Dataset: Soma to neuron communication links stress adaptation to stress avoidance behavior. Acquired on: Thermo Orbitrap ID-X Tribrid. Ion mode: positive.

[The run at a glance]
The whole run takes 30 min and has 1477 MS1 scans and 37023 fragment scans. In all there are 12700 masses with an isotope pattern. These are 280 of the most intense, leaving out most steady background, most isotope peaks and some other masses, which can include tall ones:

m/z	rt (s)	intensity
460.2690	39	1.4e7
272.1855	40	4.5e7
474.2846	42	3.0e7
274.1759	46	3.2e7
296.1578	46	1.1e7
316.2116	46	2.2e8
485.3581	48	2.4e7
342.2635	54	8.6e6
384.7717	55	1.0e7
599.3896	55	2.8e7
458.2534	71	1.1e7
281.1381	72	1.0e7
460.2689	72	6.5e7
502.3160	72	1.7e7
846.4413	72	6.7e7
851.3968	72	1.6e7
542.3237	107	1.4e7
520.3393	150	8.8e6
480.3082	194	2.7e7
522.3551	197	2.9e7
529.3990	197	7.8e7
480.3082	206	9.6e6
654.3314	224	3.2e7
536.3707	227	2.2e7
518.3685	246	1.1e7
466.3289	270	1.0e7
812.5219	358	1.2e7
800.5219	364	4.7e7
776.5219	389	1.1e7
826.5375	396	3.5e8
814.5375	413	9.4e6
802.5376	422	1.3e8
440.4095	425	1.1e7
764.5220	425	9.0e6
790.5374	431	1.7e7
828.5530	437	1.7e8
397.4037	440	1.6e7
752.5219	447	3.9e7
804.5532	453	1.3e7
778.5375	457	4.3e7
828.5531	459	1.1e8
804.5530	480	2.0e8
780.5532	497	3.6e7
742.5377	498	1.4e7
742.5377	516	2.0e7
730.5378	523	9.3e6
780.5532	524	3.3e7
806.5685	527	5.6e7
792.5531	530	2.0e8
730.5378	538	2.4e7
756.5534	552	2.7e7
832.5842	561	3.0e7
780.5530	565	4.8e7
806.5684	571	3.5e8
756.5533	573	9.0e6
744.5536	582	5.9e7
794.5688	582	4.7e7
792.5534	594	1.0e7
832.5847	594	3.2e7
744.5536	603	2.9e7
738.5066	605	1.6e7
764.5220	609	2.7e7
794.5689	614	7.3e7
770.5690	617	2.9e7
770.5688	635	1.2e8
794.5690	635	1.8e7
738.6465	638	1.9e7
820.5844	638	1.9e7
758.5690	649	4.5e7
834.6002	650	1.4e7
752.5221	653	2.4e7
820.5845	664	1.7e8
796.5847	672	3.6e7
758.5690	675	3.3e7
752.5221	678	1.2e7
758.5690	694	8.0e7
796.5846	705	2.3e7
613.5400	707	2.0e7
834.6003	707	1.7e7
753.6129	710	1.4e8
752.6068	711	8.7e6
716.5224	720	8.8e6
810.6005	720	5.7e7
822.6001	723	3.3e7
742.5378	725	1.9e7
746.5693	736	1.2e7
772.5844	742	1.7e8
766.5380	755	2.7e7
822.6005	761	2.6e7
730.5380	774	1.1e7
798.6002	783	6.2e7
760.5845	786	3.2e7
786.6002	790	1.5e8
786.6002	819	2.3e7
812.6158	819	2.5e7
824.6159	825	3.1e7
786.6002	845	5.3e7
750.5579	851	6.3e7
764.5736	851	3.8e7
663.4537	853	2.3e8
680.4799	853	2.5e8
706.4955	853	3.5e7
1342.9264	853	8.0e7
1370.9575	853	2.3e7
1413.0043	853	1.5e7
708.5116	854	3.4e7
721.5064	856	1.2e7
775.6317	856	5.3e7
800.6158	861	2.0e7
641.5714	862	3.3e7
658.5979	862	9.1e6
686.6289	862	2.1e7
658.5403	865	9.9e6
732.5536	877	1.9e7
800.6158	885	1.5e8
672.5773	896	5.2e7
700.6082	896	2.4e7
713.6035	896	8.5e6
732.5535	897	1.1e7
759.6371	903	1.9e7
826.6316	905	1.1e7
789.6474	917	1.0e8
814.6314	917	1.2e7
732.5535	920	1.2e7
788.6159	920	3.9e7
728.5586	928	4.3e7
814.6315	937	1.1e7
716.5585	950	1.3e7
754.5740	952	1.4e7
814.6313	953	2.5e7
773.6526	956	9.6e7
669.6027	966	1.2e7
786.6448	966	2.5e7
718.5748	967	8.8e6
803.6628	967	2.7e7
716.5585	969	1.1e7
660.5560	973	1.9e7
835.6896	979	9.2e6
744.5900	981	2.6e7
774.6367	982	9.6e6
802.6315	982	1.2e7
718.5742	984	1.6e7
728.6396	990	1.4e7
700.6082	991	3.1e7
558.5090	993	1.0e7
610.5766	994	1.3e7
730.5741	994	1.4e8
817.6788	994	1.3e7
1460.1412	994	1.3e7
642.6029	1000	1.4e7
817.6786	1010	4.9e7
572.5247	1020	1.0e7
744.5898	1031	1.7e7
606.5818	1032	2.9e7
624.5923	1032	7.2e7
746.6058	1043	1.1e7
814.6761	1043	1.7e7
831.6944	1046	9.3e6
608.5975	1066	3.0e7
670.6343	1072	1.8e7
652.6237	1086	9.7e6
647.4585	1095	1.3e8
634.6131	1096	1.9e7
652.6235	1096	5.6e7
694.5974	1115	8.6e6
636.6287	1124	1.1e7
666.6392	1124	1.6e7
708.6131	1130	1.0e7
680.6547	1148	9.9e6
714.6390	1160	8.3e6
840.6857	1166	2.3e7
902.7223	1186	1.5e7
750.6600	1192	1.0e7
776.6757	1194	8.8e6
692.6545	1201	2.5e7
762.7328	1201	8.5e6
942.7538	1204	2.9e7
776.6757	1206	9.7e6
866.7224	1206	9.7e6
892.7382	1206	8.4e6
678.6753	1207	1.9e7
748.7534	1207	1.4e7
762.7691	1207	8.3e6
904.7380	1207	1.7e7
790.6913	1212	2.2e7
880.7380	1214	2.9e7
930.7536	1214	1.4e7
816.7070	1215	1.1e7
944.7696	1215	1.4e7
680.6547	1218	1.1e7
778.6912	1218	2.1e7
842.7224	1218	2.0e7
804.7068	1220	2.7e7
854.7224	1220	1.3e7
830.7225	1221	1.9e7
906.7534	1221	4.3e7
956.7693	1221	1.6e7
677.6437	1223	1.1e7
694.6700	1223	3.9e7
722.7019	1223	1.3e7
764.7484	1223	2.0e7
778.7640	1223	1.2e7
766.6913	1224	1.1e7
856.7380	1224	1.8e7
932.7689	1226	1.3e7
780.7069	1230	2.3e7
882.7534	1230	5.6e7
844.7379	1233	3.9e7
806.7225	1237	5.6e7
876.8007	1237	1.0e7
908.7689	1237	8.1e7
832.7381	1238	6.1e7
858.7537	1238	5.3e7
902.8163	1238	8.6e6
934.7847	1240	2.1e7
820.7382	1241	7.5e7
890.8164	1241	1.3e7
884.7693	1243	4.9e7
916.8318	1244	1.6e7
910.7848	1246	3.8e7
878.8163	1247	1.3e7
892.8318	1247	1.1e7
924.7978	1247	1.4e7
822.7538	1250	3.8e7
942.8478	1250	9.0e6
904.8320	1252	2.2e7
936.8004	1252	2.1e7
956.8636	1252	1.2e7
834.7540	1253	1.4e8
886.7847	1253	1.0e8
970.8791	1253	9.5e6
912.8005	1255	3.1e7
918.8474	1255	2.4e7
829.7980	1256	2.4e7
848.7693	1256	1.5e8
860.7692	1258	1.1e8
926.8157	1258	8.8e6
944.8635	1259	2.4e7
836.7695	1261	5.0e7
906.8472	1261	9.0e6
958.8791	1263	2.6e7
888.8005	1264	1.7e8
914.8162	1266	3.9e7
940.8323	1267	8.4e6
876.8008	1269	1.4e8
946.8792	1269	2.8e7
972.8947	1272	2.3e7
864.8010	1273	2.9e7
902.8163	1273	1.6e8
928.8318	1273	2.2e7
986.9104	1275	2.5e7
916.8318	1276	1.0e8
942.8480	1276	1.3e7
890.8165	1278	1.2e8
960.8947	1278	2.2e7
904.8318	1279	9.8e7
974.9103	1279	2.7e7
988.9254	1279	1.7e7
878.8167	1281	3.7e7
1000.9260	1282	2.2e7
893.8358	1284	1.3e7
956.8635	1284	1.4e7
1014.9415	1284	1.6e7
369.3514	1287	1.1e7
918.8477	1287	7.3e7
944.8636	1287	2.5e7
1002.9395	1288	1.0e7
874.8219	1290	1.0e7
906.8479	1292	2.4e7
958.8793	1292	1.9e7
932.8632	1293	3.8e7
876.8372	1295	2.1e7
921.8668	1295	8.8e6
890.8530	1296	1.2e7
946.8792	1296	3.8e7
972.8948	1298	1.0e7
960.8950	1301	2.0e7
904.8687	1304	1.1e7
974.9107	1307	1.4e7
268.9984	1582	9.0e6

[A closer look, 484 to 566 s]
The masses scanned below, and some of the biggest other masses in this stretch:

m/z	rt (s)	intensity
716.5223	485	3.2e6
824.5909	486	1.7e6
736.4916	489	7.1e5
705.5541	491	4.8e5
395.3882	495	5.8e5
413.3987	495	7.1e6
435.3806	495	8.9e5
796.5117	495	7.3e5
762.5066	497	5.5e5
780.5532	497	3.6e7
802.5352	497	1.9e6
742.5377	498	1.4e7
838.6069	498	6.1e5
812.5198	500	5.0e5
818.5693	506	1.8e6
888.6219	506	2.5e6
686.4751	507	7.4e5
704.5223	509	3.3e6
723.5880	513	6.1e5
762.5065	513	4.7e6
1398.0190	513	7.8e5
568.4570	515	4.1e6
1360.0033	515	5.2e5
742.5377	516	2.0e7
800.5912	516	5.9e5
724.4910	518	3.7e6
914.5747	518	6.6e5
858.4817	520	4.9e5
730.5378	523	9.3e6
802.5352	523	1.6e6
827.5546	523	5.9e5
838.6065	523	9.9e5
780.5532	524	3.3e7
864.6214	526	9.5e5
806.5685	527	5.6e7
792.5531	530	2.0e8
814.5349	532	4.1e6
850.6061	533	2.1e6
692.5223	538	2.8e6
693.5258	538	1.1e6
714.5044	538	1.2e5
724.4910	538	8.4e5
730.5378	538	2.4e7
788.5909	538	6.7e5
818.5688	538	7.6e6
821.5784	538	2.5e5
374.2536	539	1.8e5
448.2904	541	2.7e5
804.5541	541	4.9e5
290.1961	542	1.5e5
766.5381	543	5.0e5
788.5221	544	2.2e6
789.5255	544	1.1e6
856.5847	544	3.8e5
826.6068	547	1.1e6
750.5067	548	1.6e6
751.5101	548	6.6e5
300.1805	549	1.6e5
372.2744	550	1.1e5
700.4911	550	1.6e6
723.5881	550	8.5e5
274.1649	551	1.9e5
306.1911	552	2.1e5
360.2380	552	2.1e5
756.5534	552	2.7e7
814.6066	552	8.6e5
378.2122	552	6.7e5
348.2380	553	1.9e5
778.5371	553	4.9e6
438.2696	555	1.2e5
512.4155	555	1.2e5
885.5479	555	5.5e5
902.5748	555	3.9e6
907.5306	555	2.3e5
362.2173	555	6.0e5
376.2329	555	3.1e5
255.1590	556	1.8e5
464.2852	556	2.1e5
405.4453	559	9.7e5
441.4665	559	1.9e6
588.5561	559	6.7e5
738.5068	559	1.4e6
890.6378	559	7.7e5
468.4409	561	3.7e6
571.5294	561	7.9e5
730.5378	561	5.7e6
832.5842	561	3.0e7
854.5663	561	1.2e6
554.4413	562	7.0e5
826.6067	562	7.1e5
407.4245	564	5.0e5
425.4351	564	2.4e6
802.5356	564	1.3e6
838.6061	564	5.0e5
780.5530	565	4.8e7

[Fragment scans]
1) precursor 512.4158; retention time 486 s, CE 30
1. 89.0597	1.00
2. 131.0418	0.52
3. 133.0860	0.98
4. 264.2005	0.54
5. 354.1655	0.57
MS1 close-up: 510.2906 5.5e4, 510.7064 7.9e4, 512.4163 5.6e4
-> Likely formula C26H54O8 ([M+NH4]+, ion C26H58NO8+).
Fragment ions:
- 133.0860 C6H13O3+
- 89.0597 C4H9O2+
Chance of each structure for C26H54O8 [M+NH4]+:
- Dodecylheptaglycol, CCCCCCCCCCCCOCCOCCOCCOCCOCCOCCOCCO (26%)
- CCCCCCOCCOCCOCCOCCOCCOCCOCCOCCCCCC (8%)
- CCCCCCCOCCOCCOCCOCCOCCOCCOCCOCCCCC (6%)
- something else (60%)

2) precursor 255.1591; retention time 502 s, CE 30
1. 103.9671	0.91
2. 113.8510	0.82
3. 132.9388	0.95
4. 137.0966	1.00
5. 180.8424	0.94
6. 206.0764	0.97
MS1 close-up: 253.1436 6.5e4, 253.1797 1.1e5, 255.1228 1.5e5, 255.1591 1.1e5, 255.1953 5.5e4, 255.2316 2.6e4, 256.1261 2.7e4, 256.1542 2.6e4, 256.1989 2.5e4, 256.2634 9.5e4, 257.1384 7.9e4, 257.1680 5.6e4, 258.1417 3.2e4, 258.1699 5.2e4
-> Tentative composition C14H23O4+. A better scan would help confirm this. Much of the strong signal is not assigned to this ion. The spectrum may be mixed.

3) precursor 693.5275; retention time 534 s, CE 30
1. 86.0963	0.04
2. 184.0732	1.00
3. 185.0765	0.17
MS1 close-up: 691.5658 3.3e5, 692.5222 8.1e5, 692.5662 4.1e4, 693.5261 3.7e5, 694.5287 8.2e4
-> [M+H]+ of PC 29:0, C37H74NO8P. What was isolated is the M+1 isotope of that ion.

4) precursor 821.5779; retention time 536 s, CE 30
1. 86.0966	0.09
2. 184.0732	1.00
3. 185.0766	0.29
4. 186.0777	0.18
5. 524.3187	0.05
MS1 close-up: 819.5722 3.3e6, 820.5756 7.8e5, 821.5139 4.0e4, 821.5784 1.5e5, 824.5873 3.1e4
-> Tentative composition C46H82N2O8P+. This ion alone may not settle the call.
Fragment ions:
- 184.0732 C5H15NO4P+
- 86.0966 C5H12N+

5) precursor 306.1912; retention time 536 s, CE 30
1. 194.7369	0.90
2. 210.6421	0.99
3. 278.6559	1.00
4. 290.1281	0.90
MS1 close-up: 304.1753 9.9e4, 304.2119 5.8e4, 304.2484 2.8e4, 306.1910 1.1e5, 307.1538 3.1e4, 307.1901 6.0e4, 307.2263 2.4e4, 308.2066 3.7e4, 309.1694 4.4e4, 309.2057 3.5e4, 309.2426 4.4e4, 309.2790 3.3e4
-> Tentative composition C14H28NO6+. A better scan would help confirm this. Much of the strong signal is not assigned to this ion.

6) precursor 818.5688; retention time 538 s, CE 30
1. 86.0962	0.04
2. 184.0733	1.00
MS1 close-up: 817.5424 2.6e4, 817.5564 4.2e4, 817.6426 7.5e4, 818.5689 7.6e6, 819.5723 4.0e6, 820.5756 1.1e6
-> Likely formula C47H80NO8P ([M+H]+, ion C47H81NO8P+). Likely class: Glycerophospholipids.
Fragment ions:
- 184.0733 C5H15NO4P+

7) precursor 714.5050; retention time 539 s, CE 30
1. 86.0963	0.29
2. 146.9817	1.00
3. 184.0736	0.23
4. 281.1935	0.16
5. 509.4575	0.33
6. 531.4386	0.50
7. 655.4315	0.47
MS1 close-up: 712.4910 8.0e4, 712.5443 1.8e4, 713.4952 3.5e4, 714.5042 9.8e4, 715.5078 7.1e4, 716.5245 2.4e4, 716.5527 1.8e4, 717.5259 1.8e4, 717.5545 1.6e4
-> Likely formula C37H74NO8P ([M+Na]+, ion C37H74NNaO8P+). Likely class: Glycerophospholipids.
Fragment ions:
- 655.4315 C34H65NaO8P+ loss of C3H9N
- 509.4575 C35H59NO+•
- 146.9817 C2H5NaO4P+
- 86.0963 C5H12N+

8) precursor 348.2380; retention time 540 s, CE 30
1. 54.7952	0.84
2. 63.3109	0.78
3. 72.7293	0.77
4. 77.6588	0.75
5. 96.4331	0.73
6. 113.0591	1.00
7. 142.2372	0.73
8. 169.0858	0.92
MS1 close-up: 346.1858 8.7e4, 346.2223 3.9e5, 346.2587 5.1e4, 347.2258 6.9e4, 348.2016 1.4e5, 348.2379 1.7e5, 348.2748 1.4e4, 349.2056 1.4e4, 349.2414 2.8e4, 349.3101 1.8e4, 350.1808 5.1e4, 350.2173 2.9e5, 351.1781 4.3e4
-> Tentative composition C17H34NO6+. Much of the strong signal is not assigned to this ion.

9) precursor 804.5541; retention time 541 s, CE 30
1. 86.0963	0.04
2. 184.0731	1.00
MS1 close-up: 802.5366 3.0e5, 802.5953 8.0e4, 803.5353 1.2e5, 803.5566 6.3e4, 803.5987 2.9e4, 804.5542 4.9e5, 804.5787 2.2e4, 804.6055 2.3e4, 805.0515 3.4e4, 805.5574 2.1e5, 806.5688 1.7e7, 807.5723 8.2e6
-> [M+H]+ of PC 38:7, C46H78NO8P.
Fragment ions:
- 184.0731 C5H15NO4P+
- 86.0963 C5H12N+

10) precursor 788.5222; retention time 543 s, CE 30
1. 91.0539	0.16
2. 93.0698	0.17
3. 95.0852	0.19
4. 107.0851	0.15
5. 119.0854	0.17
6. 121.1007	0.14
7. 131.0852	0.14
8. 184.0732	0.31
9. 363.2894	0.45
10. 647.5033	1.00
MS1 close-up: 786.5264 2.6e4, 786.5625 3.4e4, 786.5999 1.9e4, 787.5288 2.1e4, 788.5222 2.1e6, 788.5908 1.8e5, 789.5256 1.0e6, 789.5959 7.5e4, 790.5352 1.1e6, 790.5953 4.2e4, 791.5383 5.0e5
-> The ion is C45H75NO8P+. Likely class: Glycerophospholipids.
Fragment ions:
- 647.5033 C43H67O4+
- 363.2894 C23H39O3+
- 184.0732 C5H15NO4P+
- 131.0852 C10H11+
- 121.1007 C9H13+
- 119.0854 C9H11+
- 107.0851 C8H11+
- 95.0852 C7H11+
- 93.0698 C7H9+
- 91.0539 C7H7+

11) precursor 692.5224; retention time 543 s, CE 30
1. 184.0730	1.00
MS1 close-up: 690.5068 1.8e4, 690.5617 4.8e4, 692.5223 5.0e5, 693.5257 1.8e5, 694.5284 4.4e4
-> Elutes with scan 7, and the two masses fit one molecule, C37H74NO8P, as [M+Na]+ there and [M+H]+ here. Lipid: PC 29:0 (C37H74NO8P, [M+H]+). Only the total of carbons and double bonds is known.
Fragment ions:
- 184.0730 C5H15NO4P+

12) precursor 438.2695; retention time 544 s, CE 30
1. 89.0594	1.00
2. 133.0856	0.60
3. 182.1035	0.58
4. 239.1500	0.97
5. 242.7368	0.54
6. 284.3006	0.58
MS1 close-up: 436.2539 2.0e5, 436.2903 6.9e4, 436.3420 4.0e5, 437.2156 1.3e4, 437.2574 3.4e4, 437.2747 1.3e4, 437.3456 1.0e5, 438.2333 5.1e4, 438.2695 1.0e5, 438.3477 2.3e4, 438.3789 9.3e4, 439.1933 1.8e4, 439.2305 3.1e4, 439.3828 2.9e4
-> Tentative composition C20H40NO9+. This spectrum alone may not be enough to confirm it. The spectrum may be mixed.

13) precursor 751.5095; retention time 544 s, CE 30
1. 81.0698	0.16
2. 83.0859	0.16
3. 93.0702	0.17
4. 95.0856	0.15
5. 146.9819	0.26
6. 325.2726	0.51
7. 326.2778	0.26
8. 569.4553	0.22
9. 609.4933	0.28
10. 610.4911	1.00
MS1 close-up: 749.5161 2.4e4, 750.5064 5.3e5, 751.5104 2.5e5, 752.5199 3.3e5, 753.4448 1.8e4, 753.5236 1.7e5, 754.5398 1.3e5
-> The ion is C42H73NO8P+. What was isolated is the M+1 isotope of that ion.

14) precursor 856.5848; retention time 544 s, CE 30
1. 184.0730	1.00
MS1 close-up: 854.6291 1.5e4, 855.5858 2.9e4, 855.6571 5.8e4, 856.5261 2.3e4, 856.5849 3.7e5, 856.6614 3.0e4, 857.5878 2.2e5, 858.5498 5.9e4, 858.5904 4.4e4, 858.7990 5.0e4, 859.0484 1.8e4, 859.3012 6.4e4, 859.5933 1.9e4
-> Lipid: PC 42:9 (C50H82NO8P, [M+H]+). Sum composition; the individual chains are not resolved.
Fragment ions:
- 184.0730 C5H15NO4P+

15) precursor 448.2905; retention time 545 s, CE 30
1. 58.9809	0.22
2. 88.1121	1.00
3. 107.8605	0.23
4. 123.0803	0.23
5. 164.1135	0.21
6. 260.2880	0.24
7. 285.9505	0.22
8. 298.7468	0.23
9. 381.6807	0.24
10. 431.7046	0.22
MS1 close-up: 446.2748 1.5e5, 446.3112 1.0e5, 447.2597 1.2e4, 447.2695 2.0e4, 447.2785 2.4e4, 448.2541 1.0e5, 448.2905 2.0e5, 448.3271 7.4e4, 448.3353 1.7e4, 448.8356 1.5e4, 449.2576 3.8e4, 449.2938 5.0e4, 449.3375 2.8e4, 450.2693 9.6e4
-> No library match. No confident formula. Low-mass fragments fit 123.0803 C8H11O+, 88.1121 C5H14N+. The spectrum may be mixed.

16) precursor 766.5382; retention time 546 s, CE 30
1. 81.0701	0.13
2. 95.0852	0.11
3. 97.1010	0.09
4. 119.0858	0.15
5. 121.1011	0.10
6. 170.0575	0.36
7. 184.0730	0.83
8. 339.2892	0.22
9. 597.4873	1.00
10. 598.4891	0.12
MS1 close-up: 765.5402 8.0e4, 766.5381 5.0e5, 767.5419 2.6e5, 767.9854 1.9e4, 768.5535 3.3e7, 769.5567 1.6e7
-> The ion is C43H77NO8P+. Likely class: Glycerophospholipids.
Fragment ions:
- 597.4873 C39H65O4+
- 339.2892 C21H39O3+
- 184.0730 C5H15NO4P+
- 170.0575 C4H13NO4P+
- 121.1011 C9H13+
- 119.0858 C9H11+
- 97.1010 C7H13+
- 95.0852 C7H11+
- 81.0701 C6H9+

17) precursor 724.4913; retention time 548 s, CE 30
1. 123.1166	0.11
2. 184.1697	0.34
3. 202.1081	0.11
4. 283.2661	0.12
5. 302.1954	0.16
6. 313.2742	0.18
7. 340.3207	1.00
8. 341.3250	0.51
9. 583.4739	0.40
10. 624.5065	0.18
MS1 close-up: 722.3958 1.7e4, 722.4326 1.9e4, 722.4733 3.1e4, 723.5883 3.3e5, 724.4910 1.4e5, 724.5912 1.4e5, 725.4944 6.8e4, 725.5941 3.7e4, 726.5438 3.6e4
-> Tentative composition C40H71NO8P+. The spectrum may be mixed.
Fragment ions:
- 340.3207 C21H42NO2+
- 302.1954 C15H28NO5+
- 184.1697 C11H22NO+
- 123.1166 C9H15+

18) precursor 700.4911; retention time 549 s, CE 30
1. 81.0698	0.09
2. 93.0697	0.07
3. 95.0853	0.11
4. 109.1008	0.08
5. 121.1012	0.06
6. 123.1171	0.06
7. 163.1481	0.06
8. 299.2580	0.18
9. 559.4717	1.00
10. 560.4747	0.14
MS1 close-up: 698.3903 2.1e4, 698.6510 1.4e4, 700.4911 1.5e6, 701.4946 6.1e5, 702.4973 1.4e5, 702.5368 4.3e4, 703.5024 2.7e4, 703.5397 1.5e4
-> phosphatidylethanolamine; PE 33:3; C38H70NO8P; [M+H]+.
Fragment ions:
- 559.4717 C36H63O4+
- 299.2580 C18H35O3+
- 163.1481 C12H19+
- 123.1171 C9H15+
- 121.1012 C9H13+
- 109.1008 C8H13+
- 95.0853 C7H11+
- 93.0697 C7H9+
- 81.0698 C6H9+

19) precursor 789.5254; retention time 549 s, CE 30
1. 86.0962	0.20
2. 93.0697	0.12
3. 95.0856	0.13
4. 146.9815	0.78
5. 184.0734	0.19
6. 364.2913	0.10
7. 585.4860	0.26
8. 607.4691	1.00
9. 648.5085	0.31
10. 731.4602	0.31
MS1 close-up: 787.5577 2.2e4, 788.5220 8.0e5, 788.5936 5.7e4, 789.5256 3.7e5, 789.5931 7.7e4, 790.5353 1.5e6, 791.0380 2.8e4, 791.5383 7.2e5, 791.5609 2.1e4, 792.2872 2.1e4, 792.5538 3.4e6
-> The ion is C45H75NO8P+. Likely class: Glycerophospholipids. What was isolated is the M+1 isotope of that ion.

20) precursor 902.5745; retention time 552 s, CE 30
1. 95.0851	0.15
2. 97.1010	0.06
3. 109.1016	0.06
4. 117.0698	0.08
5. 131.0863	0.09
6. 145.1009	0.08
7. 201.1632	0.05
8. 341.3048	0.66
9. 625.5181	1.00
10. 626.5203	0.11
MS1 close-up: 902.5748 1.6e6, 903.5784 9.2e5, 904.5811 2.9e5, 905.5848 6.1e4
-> Level 3: PI 38:5 | C47H81O13P | [M+NH4]+. Sum composition; the individual chains are not resolved.
Fragment ions:
- 625.5181 C41H69O4+
- 341.3048 C21H41O3+
- 201.1632 C15H21+
- 145.1009 C11H13+
- 117.0698 C9H9+
- 109.1016 C8H13+
- 97.1010 C7H13+
- 95.0851 C7H11+

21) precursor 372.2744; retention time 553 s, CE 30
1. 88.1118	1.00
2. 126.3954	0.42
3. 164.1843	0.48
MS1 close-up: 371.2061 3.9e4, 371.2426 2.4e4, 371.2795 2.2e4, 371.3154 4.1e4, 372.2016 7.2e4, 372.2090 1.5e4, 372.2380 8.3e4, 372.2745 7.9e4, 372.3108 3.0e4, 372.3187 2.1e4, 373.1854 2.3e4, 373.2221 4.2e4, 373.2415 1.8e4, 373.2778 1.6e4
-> Tentative composition C20H38NO5+. A better scan would help confirm this. The spectrum may be mixed.
Fragment ions:
- 88.1118 C5H14N+
Chance of each structure for C20H34O5 [M+NH4]+:
- PGD1, CCCCCC(O)C=CC1C(=O)CC(O)C1CCCCCCC(=O)O (21%)
- alprostadil, CCCCCC(O)C=CC1C(O)CC(=O)C1CCCCCCC(=O)O (3%)
- something else (76%)

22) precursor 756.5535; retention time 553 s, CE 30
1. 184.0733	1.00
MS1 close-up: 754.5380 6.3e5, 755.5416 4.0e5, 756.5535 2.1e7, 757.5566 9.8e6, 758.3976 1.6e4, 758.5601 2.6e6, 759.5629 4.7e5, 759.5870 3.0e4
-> Likely formula C42H78NO8P ([M+H]+, ion C42H79NO8P+). Likely class: Glycerophospholipids.
Fragment ions:
- 184.0733 C5H15NO4P+

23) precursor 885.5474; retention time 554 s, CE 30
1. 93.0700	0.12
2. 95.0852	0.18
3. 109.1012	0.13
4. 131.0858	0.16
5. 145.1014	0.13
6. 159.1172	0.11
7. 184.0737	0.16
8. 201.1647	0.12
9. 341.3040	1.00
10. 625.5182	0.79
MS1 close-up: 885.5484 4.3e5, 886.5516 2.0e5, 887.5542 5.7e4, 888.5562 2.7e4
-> Elutes with scan 20, and the two masses fit one molecule, C47H81O13P, as [M+NH4]+ there and [M+H]+ here. The ion is then C47H82O13P+.
Fragment ions:
- 625.5182 C41H69O4+
- 341.3040 C21H41O3+
- 159.1172 C12H15+
- 145.1014 C11H13+
- 131.0858 C10H11+
- 109.1012 C8H13+
- 95.0852 C7H11+
- 93.0700 C7H9+

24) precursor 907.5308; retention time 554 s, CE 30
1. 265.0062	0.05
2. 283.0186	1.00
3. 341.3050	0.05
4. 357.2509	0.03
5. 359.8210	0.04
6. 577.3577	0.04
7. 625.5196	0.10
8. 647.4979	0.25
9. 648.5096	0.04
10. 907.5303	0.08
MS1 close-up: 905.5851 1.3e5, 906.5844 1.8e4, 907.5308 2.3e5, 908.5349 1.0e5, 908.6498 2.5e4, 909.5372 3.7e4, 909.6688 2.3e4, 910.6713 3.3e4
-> Comes out with scan 20, and together they fit one molecule, C47H81O13P, as [M+NH4]+ there and [M+Na]+ here. So this ion is probably C47H81NaO13P+.
Fragment ions:
- 907.5303 C47H81NaO13P+ precursor
- 625.5196 C41H69O4+
- 341.3050 C21H41O3+
- 283.0186 C6H13NaO9P+

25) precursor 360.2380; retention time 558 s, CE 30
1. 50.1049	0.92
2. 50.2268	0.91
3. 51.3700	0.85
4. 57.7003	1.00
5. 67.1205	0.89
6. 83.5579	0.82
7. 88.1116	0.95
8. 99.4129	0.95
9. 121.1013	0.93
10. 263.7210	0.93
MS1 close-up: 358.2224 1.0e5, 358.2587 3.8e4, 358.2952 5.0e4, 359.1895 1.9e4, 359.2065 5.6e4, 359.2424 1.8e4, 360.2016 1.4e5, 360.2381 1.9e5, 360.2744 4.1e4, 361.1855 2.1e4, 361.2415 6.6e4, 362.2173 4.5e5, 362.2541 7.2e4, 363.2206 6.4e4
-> Tentative composition C18H34NO6+. This ion alone may not settle the call. Much of the strong signal is not assigned to this ion.

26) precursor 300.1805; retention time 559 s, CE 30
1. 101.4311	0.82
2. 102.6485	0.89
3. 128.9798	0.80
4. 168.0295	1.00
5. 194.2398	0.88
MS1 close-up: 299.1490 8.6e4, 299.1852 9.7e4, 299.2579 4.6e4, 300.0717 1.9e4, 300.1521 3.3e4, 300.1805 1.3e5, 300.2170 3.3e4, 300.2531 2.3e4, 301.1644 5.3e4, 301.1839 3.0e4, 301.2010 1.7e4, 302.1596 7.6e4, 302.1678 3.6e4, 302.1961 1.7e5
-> The ion is C15H26NO5+. This ion alone may not settle the call. Much of the strong signal is not assigned to this ion.

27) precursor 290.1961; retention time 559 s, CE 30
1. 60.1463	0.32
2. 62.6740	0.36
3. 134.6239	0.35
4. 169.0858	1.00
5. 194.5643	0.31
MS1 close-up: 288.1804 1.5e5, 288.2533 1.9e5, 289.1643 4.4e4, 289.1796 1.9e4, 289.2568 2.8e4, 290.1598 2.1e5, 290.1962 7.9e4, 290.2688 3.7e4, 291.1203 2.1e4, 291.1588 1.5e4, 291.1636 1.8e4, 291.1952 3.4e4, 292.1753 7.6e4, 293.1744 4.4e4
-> Tentative composition C14H28NO5+. A better scan would help confirm this. Much of the strong signal is not assigned to this ion. The spectrum may be mixed.

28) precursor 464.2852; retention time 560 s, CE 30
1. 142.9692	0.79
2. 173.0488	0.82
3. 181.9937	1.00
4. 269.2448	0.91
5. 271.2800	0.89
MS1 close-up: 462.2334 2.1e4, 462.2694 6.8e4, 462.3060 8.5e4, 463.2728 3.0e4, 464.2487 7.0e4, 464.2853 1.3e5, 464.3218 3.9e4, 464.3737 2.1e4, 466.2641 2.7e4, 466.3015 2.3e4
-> Tentative composition C22H42NO9+. This ion alone may not settle the call. The spectrum may be mixed.

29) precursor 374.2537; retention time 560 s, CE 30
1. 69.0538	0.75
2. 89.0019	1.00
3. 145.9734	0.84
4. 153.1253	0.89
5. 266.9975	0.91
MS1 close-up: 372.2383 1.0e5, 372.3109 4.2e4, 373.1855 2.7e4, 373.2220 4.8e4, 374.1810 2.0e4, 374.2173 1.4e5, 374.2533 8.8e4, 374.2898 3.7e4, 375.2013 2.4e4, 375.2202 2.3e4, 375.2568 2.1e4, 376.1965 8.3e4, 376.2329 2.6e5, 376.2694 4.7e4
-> Tentative composition C19H36NO6+. A better scan would help confirm this. The spectrum may be mixed.

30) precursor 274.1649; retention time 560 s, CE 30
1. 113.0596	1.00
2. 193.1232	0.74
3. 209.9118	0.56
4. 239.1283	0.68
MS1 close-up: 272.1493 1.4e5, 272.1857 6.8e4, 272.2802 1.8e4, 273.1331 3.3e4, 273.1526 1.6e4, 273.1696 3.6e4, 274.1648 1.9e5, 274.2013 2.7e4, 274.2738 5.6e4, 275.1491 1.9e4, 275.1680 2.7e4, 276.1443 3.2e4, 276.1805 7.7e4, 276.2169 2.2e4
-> Tentative composition C13H24NO5+.
Fragment ions:
- 239.1283 C13H19O4+ loss of H2O + NH3
- 113.0596 C6H9O2+

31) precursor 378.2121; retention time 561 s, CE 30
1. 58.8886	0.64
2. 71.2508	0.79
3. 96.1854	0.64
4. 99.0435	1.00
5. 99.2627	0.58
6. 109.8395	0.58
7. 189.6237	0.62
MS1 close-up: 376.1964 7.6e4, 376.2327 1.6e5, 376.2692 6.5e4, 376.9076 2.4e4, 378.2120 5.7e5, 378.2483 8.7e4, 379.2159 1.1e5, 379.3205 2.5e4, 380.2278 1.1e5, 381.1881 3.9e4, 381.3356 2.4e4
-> Tentative composition C17H32NO8+. A better scan would help confirm this. Much of the strong signal is not assigned to this ion.

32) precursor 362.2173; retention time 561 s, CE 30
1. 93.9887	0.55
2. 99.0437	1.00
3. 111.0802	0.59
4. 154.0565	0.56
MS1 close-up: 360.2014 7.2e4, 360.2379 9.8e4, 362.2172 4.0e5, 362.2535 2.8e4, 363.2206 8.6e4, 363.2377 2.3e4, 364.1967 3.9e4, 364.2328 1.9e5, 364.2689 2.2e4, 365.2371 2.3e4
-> Tentative composition C17H32NO7+. A better scan would help confirm this.
Fragment ions:
- 111.0802 C7H11O+
- 99.0437 C5H7O2+
Chance of each structure for C17H28O7 [M+NH4]+:
- [6-oxo-6-(2-prop-2-enoyloxyethoxy)hexyl] 6-hydroxyhexanoate, C=CC(=O)OCCOC(=O)CCCCCOC(=O)CCCCCO (28%)
- something else (72%)

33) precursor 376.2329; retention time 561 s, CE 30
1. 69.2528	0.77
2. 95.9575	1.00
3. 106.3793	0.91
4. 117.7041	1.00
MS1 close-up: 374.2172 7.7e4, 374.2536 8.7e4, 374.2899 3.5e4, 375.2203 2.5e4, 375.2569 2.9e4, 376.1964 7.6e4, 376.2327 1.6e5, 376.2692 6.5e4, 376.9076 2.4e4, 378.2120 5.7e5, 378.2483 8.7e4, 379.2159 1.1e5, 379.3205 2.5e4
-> Tentative composition C18H34NO7+. A better scan would help confirm this. Much of the strong signal is not assigned to this ion. The spectrum may be mixed.

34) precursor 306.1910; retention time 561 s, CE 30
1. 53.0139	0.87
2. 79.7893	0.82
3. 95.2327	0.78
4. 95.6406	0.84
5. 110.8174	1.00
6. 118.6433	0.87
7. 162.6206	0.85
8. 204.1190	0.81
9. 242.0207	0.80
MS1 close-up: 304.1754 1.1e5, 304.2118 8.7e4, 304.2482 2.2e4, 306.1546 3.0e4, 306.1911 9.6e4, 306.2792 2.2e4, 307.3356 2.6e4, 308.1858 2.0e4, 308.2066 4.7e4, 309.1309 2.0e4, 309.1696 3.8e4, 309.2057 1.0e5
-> Tentative composition C14H28NO6+. A better scan would help confirm this. Much of the strong signal is not assigned to this ion.

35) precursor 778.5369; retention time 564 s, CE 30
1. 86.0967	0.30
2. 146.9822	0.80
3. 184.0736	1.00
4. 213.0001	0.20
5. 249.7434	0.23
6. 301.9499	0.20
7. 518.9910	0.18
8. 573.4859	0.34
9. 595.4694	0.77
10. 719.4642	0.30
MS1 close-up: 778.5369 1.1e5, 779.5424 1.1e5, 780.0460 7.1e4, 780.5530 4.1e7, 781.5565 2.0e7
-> Appears at about the same time as scan 22, and the two masses fit one molecule, C42H78NO8P, as [M+H]+ there and [M+Na]+ here. So this ion is probably C42H78NNaO8P+.
Fragment ions:
- 146.9822 C2H5NaO4P+
- 86.0967 C5H12N+

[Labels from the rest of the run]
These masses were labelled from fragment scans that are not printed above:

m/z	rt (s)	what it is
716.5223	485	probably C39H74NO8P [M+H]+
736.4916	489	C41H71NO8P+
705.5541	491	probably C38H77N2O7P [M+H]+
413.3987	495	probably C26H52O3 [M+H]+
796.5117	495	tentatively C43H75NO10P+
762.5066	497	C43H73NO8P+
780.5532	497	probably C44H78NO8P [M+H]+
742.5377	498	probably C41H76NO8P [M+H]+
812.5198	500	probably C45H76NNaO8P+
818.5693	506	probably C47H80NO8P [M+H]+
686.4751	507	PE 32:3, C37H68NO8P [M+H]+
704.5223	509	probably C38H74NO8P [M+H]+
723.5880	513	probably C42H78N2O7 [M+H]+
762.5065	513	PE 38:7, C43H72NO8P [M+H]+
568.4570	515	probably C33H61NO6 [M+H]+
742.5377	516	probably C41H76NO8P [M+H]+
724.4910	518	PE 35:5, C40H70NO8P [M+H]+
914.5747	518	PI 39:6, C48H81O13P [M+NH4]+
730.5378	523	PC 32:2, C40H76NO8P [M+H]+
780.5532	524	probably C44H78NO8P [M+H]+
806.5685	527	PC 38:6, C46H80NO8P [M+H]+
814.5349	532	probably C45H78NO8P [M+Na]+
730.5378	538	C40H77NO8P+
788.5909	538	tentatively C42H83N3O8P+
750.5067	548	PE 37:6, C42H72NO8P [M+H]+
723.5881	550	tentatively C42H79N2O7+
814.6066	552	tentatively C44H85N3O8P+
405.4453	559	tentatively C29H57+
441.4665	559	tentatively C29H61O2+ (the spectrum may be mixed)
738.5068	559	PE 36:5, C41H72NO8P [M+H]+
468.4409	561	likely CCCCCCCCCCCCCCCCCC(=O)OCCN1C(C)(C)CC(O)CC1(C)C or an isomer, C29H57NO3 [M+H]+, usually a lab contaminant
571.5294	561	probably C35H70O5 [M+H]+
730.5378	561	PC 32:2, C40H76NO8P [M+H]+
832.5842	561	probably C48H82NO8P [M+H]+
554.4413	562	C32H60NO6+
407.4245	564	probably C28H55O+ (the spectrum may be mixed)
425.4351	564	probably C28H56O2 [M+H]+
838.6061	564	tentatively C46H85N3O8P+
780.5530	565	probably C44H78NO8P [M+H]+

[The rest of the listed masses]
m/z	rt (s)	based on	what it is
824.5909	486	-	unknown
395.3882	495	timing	probably [M+H-H2O]+ of the molecule that gives 413.3987 (C26H52O3)
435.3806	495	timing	probably [M+Na]+ of the molecule that gives 413.3987 (C26H52O3)
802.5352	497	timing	probably [M+Na]+ of the molecule that gives 780.5532 (C44H78NO8P)
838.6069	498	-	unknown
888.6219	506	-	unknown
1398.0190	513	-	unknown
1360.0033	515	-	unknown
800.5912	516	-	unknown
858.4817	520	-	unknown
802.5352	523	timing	probably [M+Na]+ of the molecule that gives 780.5532 (C44H78NO8P)
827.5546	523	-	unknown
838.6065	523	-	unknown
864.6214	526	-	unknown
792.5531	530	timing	probably [M+H]+ of the molecule that gives 814.5349 (C45H78NO8P)
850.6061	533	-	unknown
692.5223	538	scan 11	PC 29:0, C37H74NO8P [M+H]+
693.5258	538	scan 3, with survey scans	probably an isotope peak of 692.5223
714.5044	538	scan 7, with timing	probably [M+Na]+ of the molecule that gives 692.5223 (PC 29:0)
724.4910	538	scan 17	tentatively C40H71NO8P+ (the spectrum may be mixed)
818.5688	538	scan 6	probably C47H80NO8P [M+H]+
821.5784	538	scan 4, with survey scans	probably an isotope peak of 818.5688, and not the ion that its scan alone suggests
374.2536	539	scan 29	tentatively C19H36NO6+ (the spectrum may be mixed)
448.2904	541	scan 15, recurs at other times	unknown (perhaps background, or a peak's tail)
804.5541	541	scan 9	PC 38:7, C46H78NO8P [M+H]+
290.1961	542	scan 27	tentatively C14H28NO5+ (the spectrum may be mixed)
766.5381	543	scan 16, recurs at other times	C43H77NO8P+ (perhaps background, or a peak's tail)
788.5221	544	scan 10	C45H75NO8P+
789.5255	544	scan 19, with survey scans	probably an isotope peak of 788.5221
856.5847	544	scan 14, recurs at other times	PC 42:9, C50H82NO8P [M+H]+ (perhaps background, or a peak's tail)
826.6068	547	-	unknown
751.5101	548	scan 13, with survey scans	probably an isotope peak of 750.5067
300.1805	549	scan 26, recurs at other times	probably C15H26NO5+ (the spectrum may be mixed) (perhaps background, or a peak's tail)
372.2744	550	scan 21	tentatively C20H38NO5+ (the spectrum may be mixed)
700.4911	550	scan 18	PE 33:3, C38H70NO8P [M+H]+
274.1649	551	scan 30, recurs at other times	tentatively C13H24NO5+ (perhaps background, or a peak's tail)
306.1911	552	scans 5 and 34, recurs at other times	tentatively C14H28NO6+ (the spectrum may be mixed) (perhaps background, or a peak's tail)
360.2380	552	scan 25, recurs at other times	tentatively C18H34NO6+ (the spectrum may be mixed) (perhaps background, or a peak's tail)
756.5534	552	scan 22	probably C42H78NO8P [M+H]+
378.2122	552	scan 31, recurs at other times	tentatively C17H32NO8+ (the spectrum may be mixed) (perhaps background, or a peak's tail)
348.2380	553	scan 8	tentatively C17H34NO6+ (the spectrum may be mixed)
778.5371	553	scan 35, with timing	probably [M+Na]+ of the molecule that gives 756.5534 (C42H78NO8P)
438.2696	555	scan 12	tentatively C20H40NO9+ (the spectrum may be mixed)
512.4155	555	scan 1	probably C26H54O8 [M+NH4]+
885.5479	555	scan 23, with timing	probably [M+H]+ of the molecule that gives 902.5748 (PI 38:5)
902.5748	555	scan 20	PI 38:5, C47H81O13P [M+NH4]+
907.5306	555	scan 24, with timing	probably [M+Na]+ of the molecule that gives 902.5748 (PI 38:5)
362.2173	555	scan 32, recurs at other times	tentatively C17H32NO7+ (perhaps background, or a peak's tail)
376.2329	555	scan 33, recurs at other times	tentatively C18H34NO7+ (the spectrum may be mixed) (perhaps background, or a peak's tail)
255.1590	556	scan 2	tentatively C14H23O4+ (the spectrum may be mixed)
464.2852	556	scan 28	tentatively C22H42NO9+ (the spectrum may be mixed)
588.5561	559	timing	probably [M+NH4]+ of the molecule that gives 571.5294 (C35H70O5)
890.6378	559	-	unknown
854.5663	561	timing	probably [M+Na]+ of the molecule that gives 832.5842 (C48H82NO8P)
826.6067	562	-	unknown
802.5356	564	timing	probably [M+Na]+ of the molecule that gives 780.5530 (C44H78NO8P)

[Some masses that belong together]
- At 495 s, 3 masses probably come from one molecule, C26H52O3: 413.3987 [M+H]+, 435.3806 [M+Na]+ and 395.3882 [M+H-H2O]+.
- At 497 s, 2 masses probably come from one molecule, C44H78NO8P: 780.5532 [M+H]+ and 802.5352 [M+Na]+.
- At 524 s, 2 masses probably come from one molecule, C44H78NO8P: 780.5532 [M+H]+ and 802.5352 [M+Na]+.
- At 532 s, 2 masses probably come from one molecule, C45H78NO8P: 814.5349 [M+Na]+ and 792.5531 [M+H]+.
- At 538 s, 2 masses probably come from one molecule, PC 29:0 (C37H74NO8P): 692.5223 [M+H]+ and 714.5044 [M+Na]+.
- At 552 s, 2 masses probably come from one molecule, C42H78NO8P: 756.5534 [M+H]+ and 778.5371 [M+Na]+.
- At 555 s, 3 masses probably come from one molecule, PI 38:5 (C47H81O13P): 902.5748 [M+NH4]+, 885.5479 [M+H]+ and 907.5306 [M+Na]+.
- At 561 s, 2 masses probably come from one molecule, C48H82NO8P: 832.5842 [M+H]+ and 854.5663 [M+Na]+.
- At 561 s, 2 masses probably come from one molecule, C35H70O5: 571.5294 [M+H]+ and 588.5561 [M+NH4]+.
- At 565 s, 2 masses probably come from one molecule, C44H78NO8P: 780.5530 [M+H]+ and 802.5356 [M+Na]+.